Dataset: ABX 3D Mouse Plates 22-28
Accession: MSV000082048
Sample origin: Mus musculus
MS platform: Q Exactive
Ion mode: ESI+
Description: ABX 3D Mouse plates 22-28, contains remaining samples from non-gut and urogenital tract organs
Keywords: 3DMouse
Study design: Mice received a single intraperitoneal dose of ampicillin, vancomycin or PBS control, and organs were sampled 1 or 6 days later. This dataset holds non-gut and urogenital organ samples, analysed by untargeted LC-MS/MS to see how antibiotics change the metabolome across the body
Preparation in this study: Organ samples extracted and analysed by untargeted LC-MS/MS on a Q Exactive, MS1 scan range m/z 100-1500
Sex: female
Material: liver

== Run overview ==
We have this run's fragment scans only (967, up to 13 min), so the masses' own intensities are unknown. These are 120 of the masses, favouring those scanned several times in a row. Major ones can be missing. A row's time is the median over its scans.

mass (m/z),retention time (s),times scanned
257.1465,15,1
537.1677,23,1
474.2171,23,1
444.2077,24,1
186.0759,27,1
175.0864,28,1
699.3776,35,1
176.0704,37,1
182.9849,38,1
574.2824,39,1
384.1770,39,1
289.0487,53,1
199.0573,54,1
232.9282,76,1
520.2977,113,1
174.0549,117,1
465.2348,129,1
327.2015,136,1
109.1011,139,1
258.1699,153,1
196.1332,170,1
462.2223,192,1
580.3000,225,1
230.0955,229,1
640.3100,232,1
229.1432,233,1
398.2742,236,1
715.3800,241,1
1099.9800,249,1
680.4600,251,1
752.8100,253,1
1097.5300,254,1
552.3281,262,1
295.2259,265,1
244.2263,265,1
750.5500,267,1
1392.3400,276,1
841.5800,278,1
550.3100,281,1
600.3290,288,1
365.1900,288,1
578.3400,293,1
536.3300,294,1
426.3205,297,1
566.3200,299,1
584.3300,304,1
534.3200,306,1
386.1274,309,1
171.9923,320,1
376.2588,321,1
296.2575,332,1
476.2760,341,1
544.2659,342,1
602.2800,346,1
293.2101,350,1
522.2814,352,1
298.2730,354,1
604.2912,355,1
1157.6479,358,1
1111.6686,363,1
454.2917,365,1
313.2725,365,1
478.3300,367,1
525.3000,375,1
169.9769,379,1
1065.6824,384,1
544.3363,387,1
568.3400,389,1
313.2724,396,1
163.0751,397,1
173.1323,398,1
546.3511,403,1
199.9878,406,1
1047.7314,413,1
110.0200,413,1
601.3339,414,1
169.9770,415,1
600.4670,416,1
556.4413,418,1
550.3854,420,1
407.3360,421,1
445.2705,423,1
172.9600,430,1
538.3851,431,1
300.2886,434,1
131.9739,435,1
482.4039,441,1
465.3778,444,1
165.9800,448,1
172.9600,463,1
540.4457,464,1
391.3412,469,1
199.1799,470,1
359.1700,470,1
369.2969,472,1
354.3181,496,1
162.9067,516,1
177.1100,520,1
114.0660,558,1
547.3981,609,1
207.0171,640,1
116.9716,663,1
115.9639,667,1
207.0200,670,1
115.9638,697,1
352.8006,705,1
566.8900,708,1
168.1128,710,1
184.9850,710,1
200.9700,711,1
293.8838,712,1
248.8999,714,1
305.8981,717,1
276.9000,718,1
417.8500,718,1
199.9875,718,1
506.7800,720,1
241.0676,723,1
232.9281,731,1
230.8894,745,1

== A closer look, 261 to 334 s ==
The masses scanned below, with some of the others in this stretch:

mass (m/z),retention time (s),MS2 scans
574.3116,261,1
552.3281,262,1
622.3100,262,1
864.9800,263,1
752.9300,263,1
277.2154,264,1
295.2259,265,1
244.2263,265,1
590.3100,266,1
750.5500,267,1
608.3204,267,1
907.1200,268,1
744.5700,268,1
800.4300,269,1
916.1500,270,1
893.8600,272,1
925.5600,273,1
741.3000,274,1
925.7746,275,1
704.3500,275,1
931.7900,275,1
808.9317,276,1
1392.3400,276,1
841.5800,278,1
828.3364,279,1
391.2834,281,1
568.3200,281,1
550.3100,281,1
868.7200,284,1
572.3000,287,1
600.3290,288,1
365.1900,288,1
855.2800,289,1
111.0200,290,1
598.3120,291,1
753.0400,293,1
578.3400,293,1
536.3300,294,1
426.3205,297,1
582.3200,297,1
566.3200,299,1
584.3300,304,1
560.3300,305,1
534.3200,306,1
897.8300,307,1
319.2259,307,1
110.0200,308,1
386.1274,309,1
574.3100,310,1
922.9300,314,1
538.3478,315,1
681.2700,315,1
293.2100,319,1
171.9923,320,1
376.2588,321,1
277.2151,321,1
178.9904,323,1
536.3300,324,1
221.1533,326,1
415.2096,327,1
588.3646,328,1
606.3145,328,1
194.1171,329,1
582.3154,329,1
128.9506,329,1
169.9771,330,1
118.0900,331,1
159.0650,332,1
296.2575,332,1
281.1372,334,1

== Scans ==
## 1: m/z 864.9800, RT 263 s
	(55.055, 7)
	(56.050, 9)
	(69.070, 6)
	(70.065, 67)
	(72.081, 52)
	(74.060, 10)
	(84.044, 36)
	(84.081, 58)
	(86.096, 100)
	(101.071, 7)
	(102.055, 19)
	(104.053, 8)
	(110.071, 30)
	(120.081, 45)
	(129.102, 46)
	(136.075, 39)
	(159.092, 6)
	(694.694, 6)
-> Low-mass fragments fit 159.092 C10H11N2+, 136.075 C8H10NO+, 129.102 C6H13N2O+, 120.081 C8H10N+, 110.071 C5H8N3+, 102.055 C4H8NO2+, 101.071 C4H9N2O+, 86.096 C5H12N+, 84.081 C5H10N+, 84.044 C4H6NO+, 74.060 C3H8NO+, 72.081 C4H10N+, 70.065 C4H8N+, 69.070 C5H9+, 56.050 C3H6N+, 55.055 C4H7+. Commonly read as 136.075 (tyrosine immonium), 120.081 (phenylalanine immonium), 110.071 (histidine immonium), though other structures fit.

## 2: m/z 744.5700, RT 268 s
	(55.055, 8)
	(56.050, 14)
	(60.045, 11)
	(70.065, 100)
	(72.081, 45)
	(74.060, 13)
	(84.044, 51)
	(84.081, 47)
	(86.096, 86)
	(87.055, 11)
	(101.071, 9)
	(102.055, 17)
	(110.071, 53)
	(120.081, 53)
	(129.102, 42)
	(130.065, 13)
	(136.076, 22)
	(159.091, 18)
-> Low-mass fragments fit 159.091 C10H11N2+, 136.076 C8H10NO+, 130.065 C9H8N+, 129.102 C6H13N2O+, 120.081 C8H10N+, 110.071 C5H8N3+, 102.055 C4H8NO2+, 101.071 C4H9N2O+, 87.055 C3H7N2O+, 86.096 C5H12N+, 84.081 C5H10N+, 84.044 C4H6NO+, 74.060 C3H8NO+, 72.081 C4H10N+, 70.065 C4H8N+, 60.045 C2H6NO+, 56.050 C3H6N+, 55.055 C4H7+. Commonly read as 159.091 (tryptophan immonium), 136.076 (tyrosine immonium), 120.081 (phenylalanine immonium), though other structures fit.

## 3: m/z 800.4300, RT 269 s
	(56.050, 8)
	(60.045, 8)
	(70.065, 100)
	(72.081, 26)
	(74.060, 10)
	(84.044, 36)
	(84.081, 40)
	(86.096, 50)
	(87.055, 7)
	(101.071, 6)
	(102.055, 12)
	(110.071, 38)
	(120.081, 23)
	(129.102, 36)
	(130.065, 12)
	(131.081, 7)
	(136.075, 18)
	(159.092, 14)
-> Low-mass fragments fit 159.092 C10H11N2+, 136.075 C8H10NO+, 131.081 C5H11N2O2+, 130.065 C9H8N+, 129.102 C6H13N2O+, 120.081 C8H10N+, 110.071 C5H8N3+, 102.055 C4H8NO2+, 101.071 C4H9N2O+, 87.055 C3H7N2O+, 86.096 C5H12N+, 84.081 C5H10N+, 84.044 C4H6NO+, 74.060 C3H8NO+, 72.081 C4H10N+, 70.065 C4H8N+, 60.045 C2H6NO+, 56.050 C3H6N+. Commonly read as 136.075 (tyrosine immonium), 120.081 (phenylalanine immonium), 110.071 (histidine immonium), though other structures fit.

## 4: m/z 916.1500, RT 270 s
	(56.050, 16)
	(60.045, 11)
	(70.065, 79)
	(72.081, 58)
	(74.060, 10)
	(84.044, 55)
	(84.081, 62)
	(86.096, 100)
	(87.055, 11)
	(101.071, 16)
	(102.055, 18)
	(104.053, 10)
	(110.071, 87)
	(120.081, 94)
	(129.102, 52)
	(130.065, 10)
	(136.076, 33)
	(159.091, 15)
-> Low-mass fragments fit 159.091 C10H11N2+, 136.076 C8H10NO+, 130.065 C9H8N+, 129.102 C6H13N2O+, 120.081 C8H10N+, 110.071 C5H8N3+, 102.055 C4H8NO2+, 101.071 C4H9N2O+, 87.055 C3H7N2O+, 86.096 C5H12N+, 84.081 C5H10N+, 84.044 C4H6NO+, 74.060 C3H8NO+, 72.081 C4H10N+, 70.065 C4H8N+, 60.045 C2H6NO+, 56.050 C3H6N+. Commonly read as 159.091 (tryptophan immonium), 136.076 (tyrosine immonium), 120.081 (phenylalanine immonium), though other structures fit.

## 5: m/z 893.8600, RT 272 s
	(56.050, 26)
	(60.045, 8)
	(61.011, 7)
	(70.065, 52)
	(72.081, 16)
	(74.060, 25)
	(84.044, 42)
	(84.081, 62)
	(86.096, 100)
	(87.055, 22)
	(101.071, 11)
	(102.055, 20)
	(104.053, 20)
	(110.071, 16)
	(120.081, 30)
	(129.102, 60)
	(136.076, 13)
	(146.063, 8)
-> Low-mass fragments fit 136.076 C8H10NO+, 129.102 C6H13N2O+, 120.081 C8H10N+, 110.071 C5H8N3+, 102.055 C4H8NO2+, 101.071 C4H9N2O+, 87.055 C3H7N2O+, 86.096 C5H12N+, 84.081 C5H10N+, 84.044 C4H6NO+, 74.060 C3H8NO+, 72.081 C4H10N+, 70.065 C4H8N+, 60.045 C2H6NO+, 56.050 C3H6N+. Commonly read as 120.081 (phenylalanine immonium), 110.071 (histidine immonium), 86.096 (leucine or isoleucine immonium), though other structures fit.

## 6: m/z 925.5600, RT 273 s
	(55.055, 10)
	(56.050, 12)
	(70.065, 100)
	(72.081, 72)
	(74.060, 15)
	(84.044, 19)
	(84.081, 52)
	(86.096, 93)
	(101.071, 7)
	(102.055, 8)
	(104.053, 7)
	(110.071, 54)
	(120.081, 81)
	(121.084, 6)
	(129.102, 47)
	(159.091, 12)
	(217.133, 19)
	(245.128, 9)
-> Low-mass fragments fit 159.091 C10H11N2+, 129.102 C6H13N2O+, 120.081 C8H10N+, 110.071 C5H8N3+, 102.055 C4H8NO2+, 101.071 C4H9N2O+, 86.096 C5H12N+, 84.081 C5H10N+, 84.044 C4H6NO+, 74.060 C3H8NO+, 72.081 C4H10N+, 70.065 C4H8N+, 56.050 C3H6N+, 55.055 C4H7+. Commonly read as 120.081 (phenylalanine immonium), 110.071 (histidine immonium), 86.096 (leucine or isoleucine immonium), though other structures fit.

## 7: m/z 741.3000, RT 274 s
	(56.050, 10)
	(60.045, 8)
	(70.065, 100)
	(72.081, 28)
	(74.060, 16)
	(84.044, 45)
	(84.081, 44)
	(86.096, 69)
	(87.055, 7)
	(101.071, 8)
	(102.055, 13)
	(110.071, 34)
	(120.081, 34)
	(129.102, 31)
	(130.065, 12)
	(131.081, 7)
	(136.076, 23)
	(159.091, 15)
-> Candidate ion formulas, none certain: C41H45N2O11+ 0.15. Low-mass fragments fit 159.091 C10H11N2+, 136.076 C8H10NO+, 131.081 C5H11N2O2+, 130.065 C9H8N+, 129.102 C6H13N2O+, 120.081 C8H10N+, 110.071 C5H8N3+, 102.055 C4H8NO2+, 101.071 C4H9N2O+, 87.055 C3H7N2O+, 86.096 C5H12N+, 84.081 C5H10N+, 84.044 C4H6NO+, 74.060 C3H8NO+, 72.081 C4H10N+, 70.065 C4H8N+, 60.045 C2H6NO+, 56.050 C3H6N+. Commonly read as 159.091 (tryptophan immonium), 136.076 (tyrosine immonium), 120.081 (phenylalanine immonium), though other structures fit.

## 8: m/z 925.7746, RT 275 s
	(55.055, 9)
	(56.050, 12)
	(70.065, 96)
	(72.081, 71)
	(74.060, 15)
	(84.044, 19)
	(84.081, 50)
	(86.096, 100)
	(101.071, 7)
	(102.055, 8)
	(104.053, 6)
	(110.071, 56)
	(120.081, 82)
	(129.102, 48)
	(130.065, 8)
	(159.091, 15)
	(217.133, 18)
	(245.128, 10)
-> Low-mass fragments fit 159.091 C10H11N2+, 130.065 C9H8N+, 129.102 C6H13N2O+, 120.081 C8H10N+, 110.071 C5H8N3+, 102.055 C4H8NO2+, 101.071 C4H9N2O+, 86.096 C5H12N+, 84.081 C5H10N+, 84.044 C4H6NO+, 74.060 C3H8NO+, 72.081 C4H10N+, 70.065 C4H8N+, 56.050 C3H6N+, 55.055 C4H7+. Commonly read as 159.091 (tryptophan immonium), 120.081 (phenylalanine immonium), 110.071 (histidine immonium), though other structures fit.

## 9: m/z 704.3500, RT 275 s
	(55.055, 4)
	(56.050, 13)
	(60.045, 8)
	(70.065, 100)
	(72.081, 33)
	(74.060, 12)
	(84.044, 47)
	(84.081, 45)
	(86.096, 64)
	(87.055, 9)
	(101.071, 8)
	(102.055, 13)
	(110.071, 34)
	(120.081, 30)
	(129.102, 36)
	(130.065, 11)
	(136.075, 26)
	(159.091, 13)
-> Low-mass fragments fit 159.091 C10H11N2+, 136.075 C8H10NO+, 130.065 C9H8N+, 129.102 C6H13N2O+, 120.081 C8H10N+, 110.071 C5H8N3+, 102.055 C4H8NO2+, 101.071 C4H9N2O+, 87.055 C3H7N2O+, 86.096 C5H12N+, 84.081 C5H10N+, 84.044 C4H6NO+, 74.060 C3H8NO+, 72.081 C4H10N+, 70.065 C4H8N+, 60.045 C2H6NO+, 56.050 C3H6N+. Commonly read as 136.075 (tyrosine immonium), 120.081 (phenylalanine immonium), 110.071 (histidine immonium), though other structures fit.

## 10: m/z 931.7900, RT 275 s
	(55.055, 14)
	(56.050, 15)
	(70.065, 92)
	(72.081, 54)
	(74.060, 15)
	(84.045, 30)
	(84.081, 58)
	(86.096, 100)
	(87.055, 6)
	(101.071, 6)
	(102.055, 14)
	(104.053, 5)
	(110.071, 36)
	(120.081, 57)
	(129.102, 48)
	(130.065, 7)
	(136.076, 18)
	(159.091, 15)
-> Low-mass fragments fit 159.091 C10H11N2+, 136.076 C8H10NO+, 130.065 C9H8N+, 129.102 C6H13N2O+, 120.081 C8H10N+, 110.071 C5H8N3+, 102.055 C4H8NO2+, 101.071 C4H9N2O+, 87.055 C3H7N2O+, 86.096 C5H12N+, 84.081 C5H10N+, 84.045 C4H6NO+, 74.060 C3H8NO+, 72.081 C4H10N+, 70.065 C4H8N+, 56.050 C3H6N+, 55.055 C4H7+. Commonly read as 136.076 (tyrosine immonium), 120.081 (phenylalanine immonium), 110.071 (histidine immonium), though other structures fit.

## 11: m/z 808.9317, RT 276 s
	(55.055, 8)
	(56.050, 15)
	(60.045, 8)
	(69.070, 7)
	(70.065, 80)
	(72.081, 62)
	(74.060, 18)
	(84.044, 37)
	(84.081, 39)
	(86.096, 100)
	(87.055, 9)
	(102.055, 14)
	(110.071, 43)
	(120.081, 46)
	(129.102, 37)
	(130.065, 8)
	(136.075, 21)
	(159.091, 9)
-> Low-mass fragments fit 159.091 C10H11N2+, 136.075 C8H10NO+, 130.065 C9H8N+, 129.102 C6H13N2O+, 120.081 C8H10N+, 110.071 C5H8N3+, 102.055 C4H8NO2+, 87.055 C3H7N2O+, 86.096 C5H12N+, 84.081 C5H10N+, 84.044 C4H6NO+, 74.060 C3H8NO+, 72.081 C4H10N+, 70.065 C4H8N+, 69.070 C5H9+, 60.045 C2H6NO+, 56.050 C3H6N+, 55.055 C4H7+. Commonly read as 136.075 (tyrosine immonium), 120.081 (phenylalanine immonium), 110.071 (histidine immonium), though other structures fit.

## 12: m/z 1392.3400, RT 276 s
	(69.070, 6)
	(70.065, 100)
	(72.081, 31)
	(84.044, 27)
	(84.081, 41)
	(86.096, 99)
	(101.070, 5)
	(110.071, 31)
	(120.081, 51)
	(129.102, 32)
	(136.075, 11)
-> Low-mass fragments fit 136.075 C8H10NO+, 129.102 C6H13N2O+, 120.081 C8H10N+, 110.071 C5H8N3+, 101.070 C4H9N2O+, 86.096 C5H12N+, 84.081 C5H10N+, 84.044 C4H6NO+, 72.081 C4H10N+, 70.065 C4H8N+, 69.070 C5H9+. Commonly read as 120.081 (phenylalanine immonium), 110.071 (histidine immonium), 86.096 (leucine or isoleucine immonium), though other structures fit.

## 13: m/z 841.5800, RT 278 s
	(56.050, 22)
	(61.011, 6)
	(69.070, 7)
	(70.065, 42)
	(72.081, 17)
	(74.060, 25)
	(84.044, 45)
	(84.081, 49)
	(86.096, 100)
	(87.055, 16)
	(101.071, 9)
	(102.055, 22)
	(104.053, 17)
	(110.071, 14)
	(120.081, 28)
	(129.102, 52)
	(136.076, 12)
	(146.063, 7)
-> Low-mass fragments fit 136.076 C8H10NO+, 129.102 C6H13N2O+, 120.081 C8H10N+, 110.071 C5H8N3+, 102.055 C4H8NO2+, 101.071 C4H9N2O+, 87.055 C3H7N2O+, 86.096 C5H12N+, 84.081 C5H10N+, 84.044 C4H6NO+, 74.060 C3H8NO+, 72.081 C4H10N+, 70.065 C4H8N+, 69.070 C5H9+, 56.050 C3H6N+. Commonly read as 120.081 (phenylalanine immonium), 86.096 (leucine or isoleucine immonium), 84.081 (lysine or pipecolate immonium), though other structures fit.

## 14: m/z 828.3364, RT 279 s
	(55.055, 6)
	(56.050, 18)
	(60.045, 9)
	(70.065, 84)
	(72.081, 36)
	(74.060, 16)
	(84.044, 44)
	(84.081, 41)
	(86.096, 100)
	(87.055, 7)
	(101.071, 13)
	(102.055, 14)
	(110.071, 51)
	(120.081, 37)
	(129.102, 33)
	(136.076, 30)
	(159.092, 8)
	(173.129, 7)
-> Low-mass fragments fit 173.129 C8H17N2O2+, 159.092 C10H11N2+, 136.076 C8H10NO+, 129.102 C6H13N2O+, 120.081 C8H10N+, 110.071 C5H8N3+, 102.055 C4H8NO2+, 101.071 C4H9N2O+, 87.055 C3H7N2O+, 86.096 C5H12N+, 84.081 C5H10N+, 84.044 C4H6NO+, 74.060 C3H8NO+, 72.081 C4H10N+, 70.065 C4H8N+, 60.045 C2H6NO+, 56.050 C3H6N+, 55.055 C4H7+. Commonly read as 136.076 (tyrosine immonium), 120.081 (phenylalanine immonium), 110.071 (histidine immonium), though other structures fit.

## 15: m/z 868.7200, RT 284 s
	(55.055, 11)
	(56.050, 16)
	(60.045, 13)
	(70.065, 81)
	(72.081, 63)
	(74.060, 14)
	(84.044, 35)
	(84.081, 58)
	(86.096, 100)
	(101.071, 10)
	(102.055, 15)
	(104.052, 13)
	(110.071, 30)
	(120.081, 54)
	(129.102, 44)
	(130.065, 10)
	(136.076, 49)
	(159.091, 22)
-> Low-mass fragments fit 159.091 C10H11N2+, 136.076 C8H10NO+, 130.065 C9H8N+, 129.102 C6H13N2O+, 120.081 C8H10N+, 110.071 C5H8N3+, 102.055 C4H8NO2+, 101.071 C4H9N2O+, 86.096 C5H12N+, 84.081 C5H10N+, 84.044 C4H6NO+, 74.060 C3H8NO+, 72.081 C4H10N+, 70.065 C4H8N+, 60.045 C2H6NO+, 56.050 C3H6N+, 55.055 C4H7+. Commonly read as 159.091 (tryptophan immonium), 136.076 (tyrosine immonium), 120.081 (phenylalanine immonium), though other structures fit.

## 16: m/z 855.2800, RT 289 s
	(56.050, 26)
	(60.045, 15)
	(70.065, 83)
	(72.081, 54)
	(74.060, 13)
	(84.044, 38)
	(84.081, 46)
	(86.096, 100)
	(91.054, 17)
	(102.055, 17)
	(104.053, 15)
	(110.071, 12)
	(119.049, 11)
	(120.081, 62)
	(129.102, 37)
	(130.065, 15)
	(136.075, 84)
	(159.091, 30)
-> Low-mass fragments fit 159.091 C10H11N2+, 136.075 C8H10NO+, 130.065 C9H8N+, 129.102 C6H13N2O+, 120.081 C8H10N+, 110.071 C5H8N3+, 102.055 C4H8NO2+, 91.054 C7H7+, 86.096 C5H12N+, 84.081 C5H10N+, 84.044 C4H6NO+, 74.060 C3H8NO+, 72.081 C4H10N+, 70.065 C4H8N+, 60.045 C2H6NO+, 56.050 C3H6N+. Commonly read as 159.091 (tryptophan immonium), 136.075 (tyrosine immonium), 120.081 (phenylalanine immonium), though other structures fit.

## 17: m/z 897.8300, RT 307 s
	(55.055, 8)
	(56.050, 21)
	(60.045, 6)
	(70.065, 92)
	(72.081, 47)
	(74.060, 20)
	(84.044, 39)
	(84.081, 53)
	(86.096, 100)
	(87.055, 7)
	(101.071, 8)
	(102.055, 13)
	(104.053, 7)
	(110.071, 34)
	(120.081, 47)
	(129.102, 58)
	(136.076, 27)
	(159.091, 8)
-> Low-mass fragments fit 159.091 C10H11N2+, 136.076 C8H10NO+, 129.102 C6H13N2O+, 120.081 C8H10N+, 110.071 C5H8N3+, 102.055 C4H8NO2+, 101.071 C4H9N2O+, 87.055 C3H7N2O+, 86.096 C5H12N+, 84.081 C5H10N+, 84.044 C4H6NO+, 74.060 C3H8NO+, 72.081 C4H10N+, 70.065 C4H8N+, 60.045 C2H6NO+, 56.050 C3H6N+, 55.055 C4H7+. Commonly read as 136.076 (tyrosine immonium), 120.081 (phenylalanine immonium), 110.071 (histidine immonium), though other structures fit.

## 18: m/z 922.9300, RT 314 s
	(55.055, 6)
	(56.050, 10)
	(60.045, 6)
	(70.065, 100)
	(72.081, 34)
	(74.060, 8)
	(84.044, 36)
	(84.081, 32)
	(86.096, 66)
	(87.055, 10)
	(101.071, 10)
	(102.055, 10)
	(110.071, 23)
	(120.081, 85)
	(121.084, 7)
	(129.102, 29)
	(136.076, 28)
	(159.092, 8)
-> Low-mass fragments fit 159.092 C10H11N2+, 136.076 C8H10NO+, 129.102 C6H13N2O+, 120.081 C8H10N+, 110.071 C5H8N3+, 102.055 C4H8NO2+, 101.071 C4H9N2O+, 87.055 C3H7N2O+, 86.096 C5H12N+, 84.081 C5H10N+, 84.044 C4H6NO+, 74.060 C3H8NO+, 72.081 C4H10N+, 70.065 C4H8N+, 60.045 C2H6NO+, 56.050 C3H6N+, 55.055 C4H7+. Commonly read as 136.076 (tyrosine immonium), 120.081 (phenylalanine immonium), 110.071 (histidine immonium), though other structures fit.

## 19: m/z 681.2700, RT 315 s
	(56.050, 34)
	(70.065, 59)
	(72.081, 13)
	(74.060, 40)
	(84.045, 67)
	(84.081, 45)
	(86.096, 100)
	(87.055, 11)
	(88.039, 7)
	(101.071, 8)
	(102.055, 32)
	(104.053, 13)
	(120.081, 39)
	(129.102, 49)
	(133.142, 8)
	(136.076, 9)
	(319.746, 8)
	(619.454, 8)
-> Candidate ion formulas, none certain: C28H45N2O17+ 0.46. Low-mass fragments fit 136.076 C8H10NO+, 129.102 C6H13N2O+, 120.081 C8H10N+, 102.055 C4H8NO2+, 101.071 C4H9N2O+, 88.039 C3H6NO2+, 87.055 C3H7N2O+, 86.096 C5H12N+, 84.081 C5H10N+, 84.045 C4H6NO+, 74.060 C3H8NO+, 72.081 C4H10N+, 70.065 C4H8N+, 56.050 C3H6N+. Commonly read as 120.081 (phenylalanine immonium), 86.096 (leucine or isoleucine immonium), 84.081 (lysine or pipecolate immonium), though other structures fit.

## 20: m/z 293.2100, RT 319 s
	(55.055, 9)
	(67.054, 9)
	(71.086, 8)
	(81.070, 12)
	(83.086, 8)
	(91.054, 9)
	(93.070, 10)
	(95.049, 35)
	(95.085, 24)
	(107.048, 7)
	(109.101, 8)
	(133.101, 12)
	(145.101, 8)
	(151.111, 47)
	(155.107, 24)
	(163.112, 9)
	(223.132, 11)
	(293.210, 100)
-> The ion is C18H29O3+.
Possible structures for C18H28O3 [M+H]+ (probability): CCCCCc1ccc(C=CCCCCCCC(=O)O)o1 (in silico) 5% | colnelenic acid, CCC=CCC=CC=COC=CCCCCCCC(=O)O 5% | 8-[5-[(E)-hex-1-enyl]furan-2-yl]octanoic acid, CCCCC=Cc1ccc(CCCCCCCC(=O)O)o1 5% | something else 85%
Annotated peaks: 293.210 = C18H29O3+ precursor | 223.132 = C13H19O3+ loss of C5H10 | 163.112 = C11H15O+ | 155.107 = C9H15O2+ | 151.111 = C10H15O+ | 145.101 = C11H13+ | 133.101 = C10H13+ | 109.101 = C8H13+ | 107.048 = C7H7O+ | 95.085 = C7H11+ | 95.049 = C6H7O+ | 93.070 = C7H9+ | 91.054 = C7H7+ | 83.086 = C6H11+ | 81.070 = C6H9+ | 71.086 = C5H11+ | 67.054 = C5H7+ | 55.055 = C4H7+

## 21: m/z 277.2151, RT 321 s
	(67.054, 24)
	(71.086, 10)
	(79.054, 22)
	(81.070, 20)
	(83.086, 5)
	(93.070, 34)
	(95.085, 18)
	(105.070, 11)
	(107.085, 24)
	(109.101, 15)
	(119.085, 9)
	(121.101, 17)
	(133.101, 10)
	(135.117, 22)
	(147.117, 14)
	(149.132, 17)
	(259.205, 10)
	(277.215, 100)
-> The ion is C18H29O2+.
Annotated peaks: 277.215 = C18H29O2+ precursor | 259.205 = C18H27O+ loss of H2O | 149.132 = C11H17+ | 147.117 = C11H15+ | 135.117 = C10H15+ | 133.101 = C10H13+ | 121.101 = C9H13+ | 119.085 = C9H11+ | 109.101 = C8H13+ | 107.085 = C8H11+ | 105.070 = C8H9+ | 95.085 = C7H11+ | 93.070 = C7H9+ | 83.086 = C6H11+ | 81.070 = C6H9+ | 79.054 = C6H7+ | 71.086 = C5H11+ | 67.054 = C5H7+

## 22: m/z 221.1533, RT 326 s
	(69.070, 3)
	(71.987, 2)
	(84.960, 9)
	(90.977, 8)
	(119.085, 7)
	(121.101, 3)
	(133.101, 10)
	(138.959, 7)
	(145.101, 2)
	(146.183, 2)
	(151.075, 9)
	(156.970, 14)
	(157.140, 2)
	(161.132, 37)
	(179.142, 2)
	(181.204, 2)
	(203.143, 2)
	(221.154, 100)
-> The ion is C14H21O2+.
Annotated peaks: 221.154 = C14H21O2+ precursor | 203.143 = C14H19O+ loss of H2O | 179.142 = C12H19O+ loss of C2H2O | 161.132 = C12H17+ loss of C2H4O2 | 151.075 = C9H11O2+ loss of C5H10 | 145.101 = C11H13+ loss of C3H8O2 | 133.101 = C10H13+ loss of C4H8O2 | 121.101 = C9H13+ | 119.085 = C9H11+ | 69.070 = C5H9+

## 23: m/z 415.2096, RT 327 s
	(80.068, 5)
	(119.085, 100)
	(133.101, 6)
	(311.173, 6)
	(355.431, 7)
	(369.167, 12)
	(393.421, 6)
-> Mass differences fit C2H6O to 369.167. Low-mass fragments fit 133.101 C10H13+, 119.085 C9H11+.

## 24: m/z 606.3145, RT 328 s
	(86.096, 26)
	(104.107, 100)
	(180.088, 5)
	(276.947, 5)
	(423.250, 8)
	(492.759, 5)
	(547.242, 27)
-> Tentatively the lipid LPC 22:6;O (C30H50NO8P, [M+Na]+). A better scan would help confirm this.
Annotated peaks: 547.242 = C27H41NaO8P+ loss of C3H9N | 104.107 = C5H14NO+ | 86.096 = C5H12N+

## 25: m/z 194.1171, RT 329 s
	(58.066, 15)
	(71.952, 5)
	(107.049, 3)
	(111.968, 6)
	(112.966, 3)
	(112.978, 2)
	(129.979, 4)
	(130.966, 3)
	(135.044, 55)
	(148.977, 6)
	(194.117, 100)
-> [M]+ of C11H16NO2; best candidate, uncertain: (4-carboxyphenyl)methyl-trimethylazanium, C[N+](C)(C)Cc1ccc(C(=O)O)cc1.
Possible structures for C11H16NO2 [M]+ (probability): (4-carboxyphenyl)methyl-trimethylazanium, C[N+](C)(C)Cc1ccc(C(=O)O)cc1 53% | something else 47%
Annotated peaks: 194.117 = C11H16NO2+ precursor | 135.044 = C8H7O2+ loss of C3H9N | 107.049 = C7H7O+ loss of C4H9NO | 58.066 = C3H8N+

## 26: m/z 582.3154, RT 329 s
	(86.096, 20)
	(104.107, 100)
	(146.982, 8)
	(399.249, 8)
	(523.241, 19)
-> Tentatively the lipid PC 20:3 (C28H50NO8P, [M+Na]+).
Annotated peaks: 523.241 = C25H41NaO8P+ loss of C3H9N | 146.982 = C2H5NaO4P+ | 104.107 = C5H14NO+ | 86.096 = C5H12N+

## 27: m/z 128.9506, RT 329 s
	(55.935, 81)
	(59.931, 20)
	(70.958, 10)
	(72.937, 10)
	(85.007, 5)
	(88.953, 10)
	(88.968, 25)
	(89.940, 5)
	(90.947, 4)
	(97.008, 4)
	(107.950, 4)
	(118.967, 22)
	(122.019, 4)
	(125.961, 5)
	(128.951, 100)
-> Likely inorganic or metal-containing ion.

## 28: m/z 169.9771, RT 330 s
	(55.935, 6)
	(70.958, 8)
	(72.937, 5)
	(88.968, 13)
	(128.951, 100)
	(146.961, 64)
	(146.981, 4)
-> Likely inorganic or metal-containing ion.

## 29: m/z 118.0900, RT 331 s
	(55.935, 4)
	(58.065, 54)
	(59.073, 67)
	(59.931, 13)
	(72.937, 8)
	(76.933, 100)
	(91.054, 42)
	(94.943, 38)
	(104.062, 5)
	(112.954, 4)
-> Not annotated.

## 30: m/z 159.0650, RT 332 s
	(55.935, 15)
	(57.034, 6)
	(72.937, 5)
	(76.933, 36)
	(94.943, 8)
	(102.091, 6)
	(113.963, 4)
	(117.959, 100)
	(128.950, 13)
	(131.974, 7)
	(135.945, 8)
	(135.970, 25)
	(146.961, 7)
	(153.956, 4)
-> Ion C7H11O4+, likely [M+H]+ of C7H10O4; structure open. Much of the strong signal is not assigned to this ion.

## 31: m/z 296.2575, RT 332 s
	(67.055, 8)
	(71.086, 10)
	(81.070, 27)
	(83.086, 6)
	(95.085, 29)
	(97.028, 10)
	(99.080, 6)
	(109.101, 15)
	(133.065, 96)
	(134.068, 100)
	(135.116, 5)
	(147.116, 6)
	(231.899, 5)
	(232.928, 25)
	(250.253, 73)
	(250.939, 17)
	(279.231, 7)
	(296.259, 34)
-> The ion is C18H34NO2+.
Annotated peaks: 296.259 = C18H34NO2+ precursor | 279.231 = C18H31O2+ loss of NH3 | 250.253 = C17H32N+ loss of CH2O2 | 147.116 = C11H15+ | 135.116 = C10H15+ | 133.065 = C9H9O+ | 109.101 = C8H13+ | 99.080 = C6H11O+ | 97.028 = C5H5O2+ | 95.085 = C7H11+ | 83.086 = C6H11+ | 81.070 = C6H9+ | 71.086 = C5H11+ | 67.055 = C5H7+

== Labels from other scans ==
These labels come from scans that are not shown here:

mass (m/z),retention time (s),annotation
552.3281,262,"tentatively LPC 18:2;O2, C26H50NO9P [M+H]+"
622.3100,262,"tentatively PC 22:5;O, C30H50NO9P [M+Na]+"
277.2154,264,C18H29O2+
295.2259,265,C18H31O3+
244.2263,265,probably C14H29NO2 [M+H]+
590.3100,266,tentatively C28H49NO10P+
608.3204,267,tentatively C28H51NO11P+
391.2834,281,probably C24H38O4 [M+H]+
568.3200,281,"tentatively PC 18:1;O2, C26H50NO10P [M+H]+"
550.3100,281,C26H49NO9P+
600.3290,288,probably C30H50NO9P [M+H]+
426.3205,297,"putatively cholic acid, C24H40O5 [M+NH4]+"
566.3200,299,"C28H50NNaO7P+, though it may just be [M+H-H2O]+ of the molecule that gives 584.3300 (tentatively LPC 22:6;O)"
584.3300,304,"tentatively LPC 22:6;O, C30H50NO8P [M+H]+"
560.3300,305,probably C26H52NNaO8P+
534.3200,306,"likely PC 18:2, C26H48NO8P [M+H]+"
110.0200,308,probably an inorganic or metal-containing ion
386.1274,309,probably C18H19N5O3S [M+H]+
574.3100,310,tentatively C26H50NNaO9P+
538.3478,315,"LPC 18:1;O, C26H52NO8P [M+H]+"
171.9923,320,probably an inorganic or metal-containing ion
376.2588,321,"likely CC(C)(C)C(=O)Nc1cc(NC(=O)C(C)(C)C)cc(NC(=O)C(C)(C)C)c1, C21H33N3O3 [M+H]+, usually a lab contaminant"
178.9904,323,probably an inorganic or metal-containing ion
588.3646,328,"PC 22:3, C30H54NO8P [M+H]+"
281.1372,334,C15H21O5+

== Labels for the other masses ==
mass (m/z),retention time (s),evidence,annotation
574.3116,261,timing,probably [M+Na]+ of the molecule that gives 552.3281 (tentatively LPC 18:2;O2)
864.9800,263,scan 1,not assigned
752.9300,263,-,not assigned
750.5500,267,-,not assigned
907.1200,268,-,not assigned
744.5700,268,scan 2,not assigned
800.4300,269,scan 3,not assigned
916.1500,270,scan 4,not assigned
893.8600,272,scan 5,not assigned
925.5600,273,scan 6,not assigned
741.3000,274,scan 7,not assigned
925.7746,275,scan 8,not assigned
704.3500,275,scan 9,not assigned
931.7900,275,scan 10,not assigned
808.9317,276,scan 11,not assigned
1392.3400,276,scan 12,not assigned
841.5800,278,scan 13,not assigned
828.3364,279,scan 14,not assigned
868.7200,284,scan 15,not assigned
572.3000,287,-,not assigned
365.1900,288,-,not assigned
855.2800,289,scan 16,not assigned
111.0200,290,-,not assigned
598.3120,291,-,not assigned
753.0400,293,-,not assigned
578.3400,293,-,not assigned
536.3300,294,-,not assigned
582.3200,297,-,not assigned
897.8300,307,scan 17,not assigned
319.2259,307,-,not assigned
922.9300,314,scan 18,not assigned
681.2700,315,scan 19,not assigned
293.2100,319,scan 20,C18H29O3+
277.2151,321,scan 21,C18H29O2+
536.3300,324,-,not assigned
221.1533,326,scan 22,C14H21O2+
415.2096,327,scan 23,not assigned
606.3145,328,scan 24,"tentatively LPC 22:6;O, C30H50NO8P [M+Na]+"
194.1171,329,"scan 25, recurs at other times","tentatively (4-carboxyphenyl)methyl-trimethylazanium, C11H16NO2 [M]+, usually a lab contaminant (perhaps background, or a peak's tail)"
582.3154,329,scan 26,"tentatively PC 20:3, C28H50NO8P [M+Na]+"
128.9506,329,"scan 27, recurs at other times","probably an inorganic or metal-containing ion (perhaps background, or a peak's tail)"
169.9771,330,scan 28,probably an inorganic or metal-containing ion
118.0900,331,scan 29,not assigned
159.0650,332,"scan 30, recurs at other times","probably C7H10O4 [M+H]+ (the spectrum may be mixed) (perhaps background, or a peak's tail)"
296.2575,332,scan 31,C18H34NO2+

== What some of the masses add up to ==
- At 262 s, 2 masses probably come from one molecule, tentatively LPC 18:2;O2 (C26H50NO9P): 552.3281 [M+H]+ and 574.3116 [M+Na]+.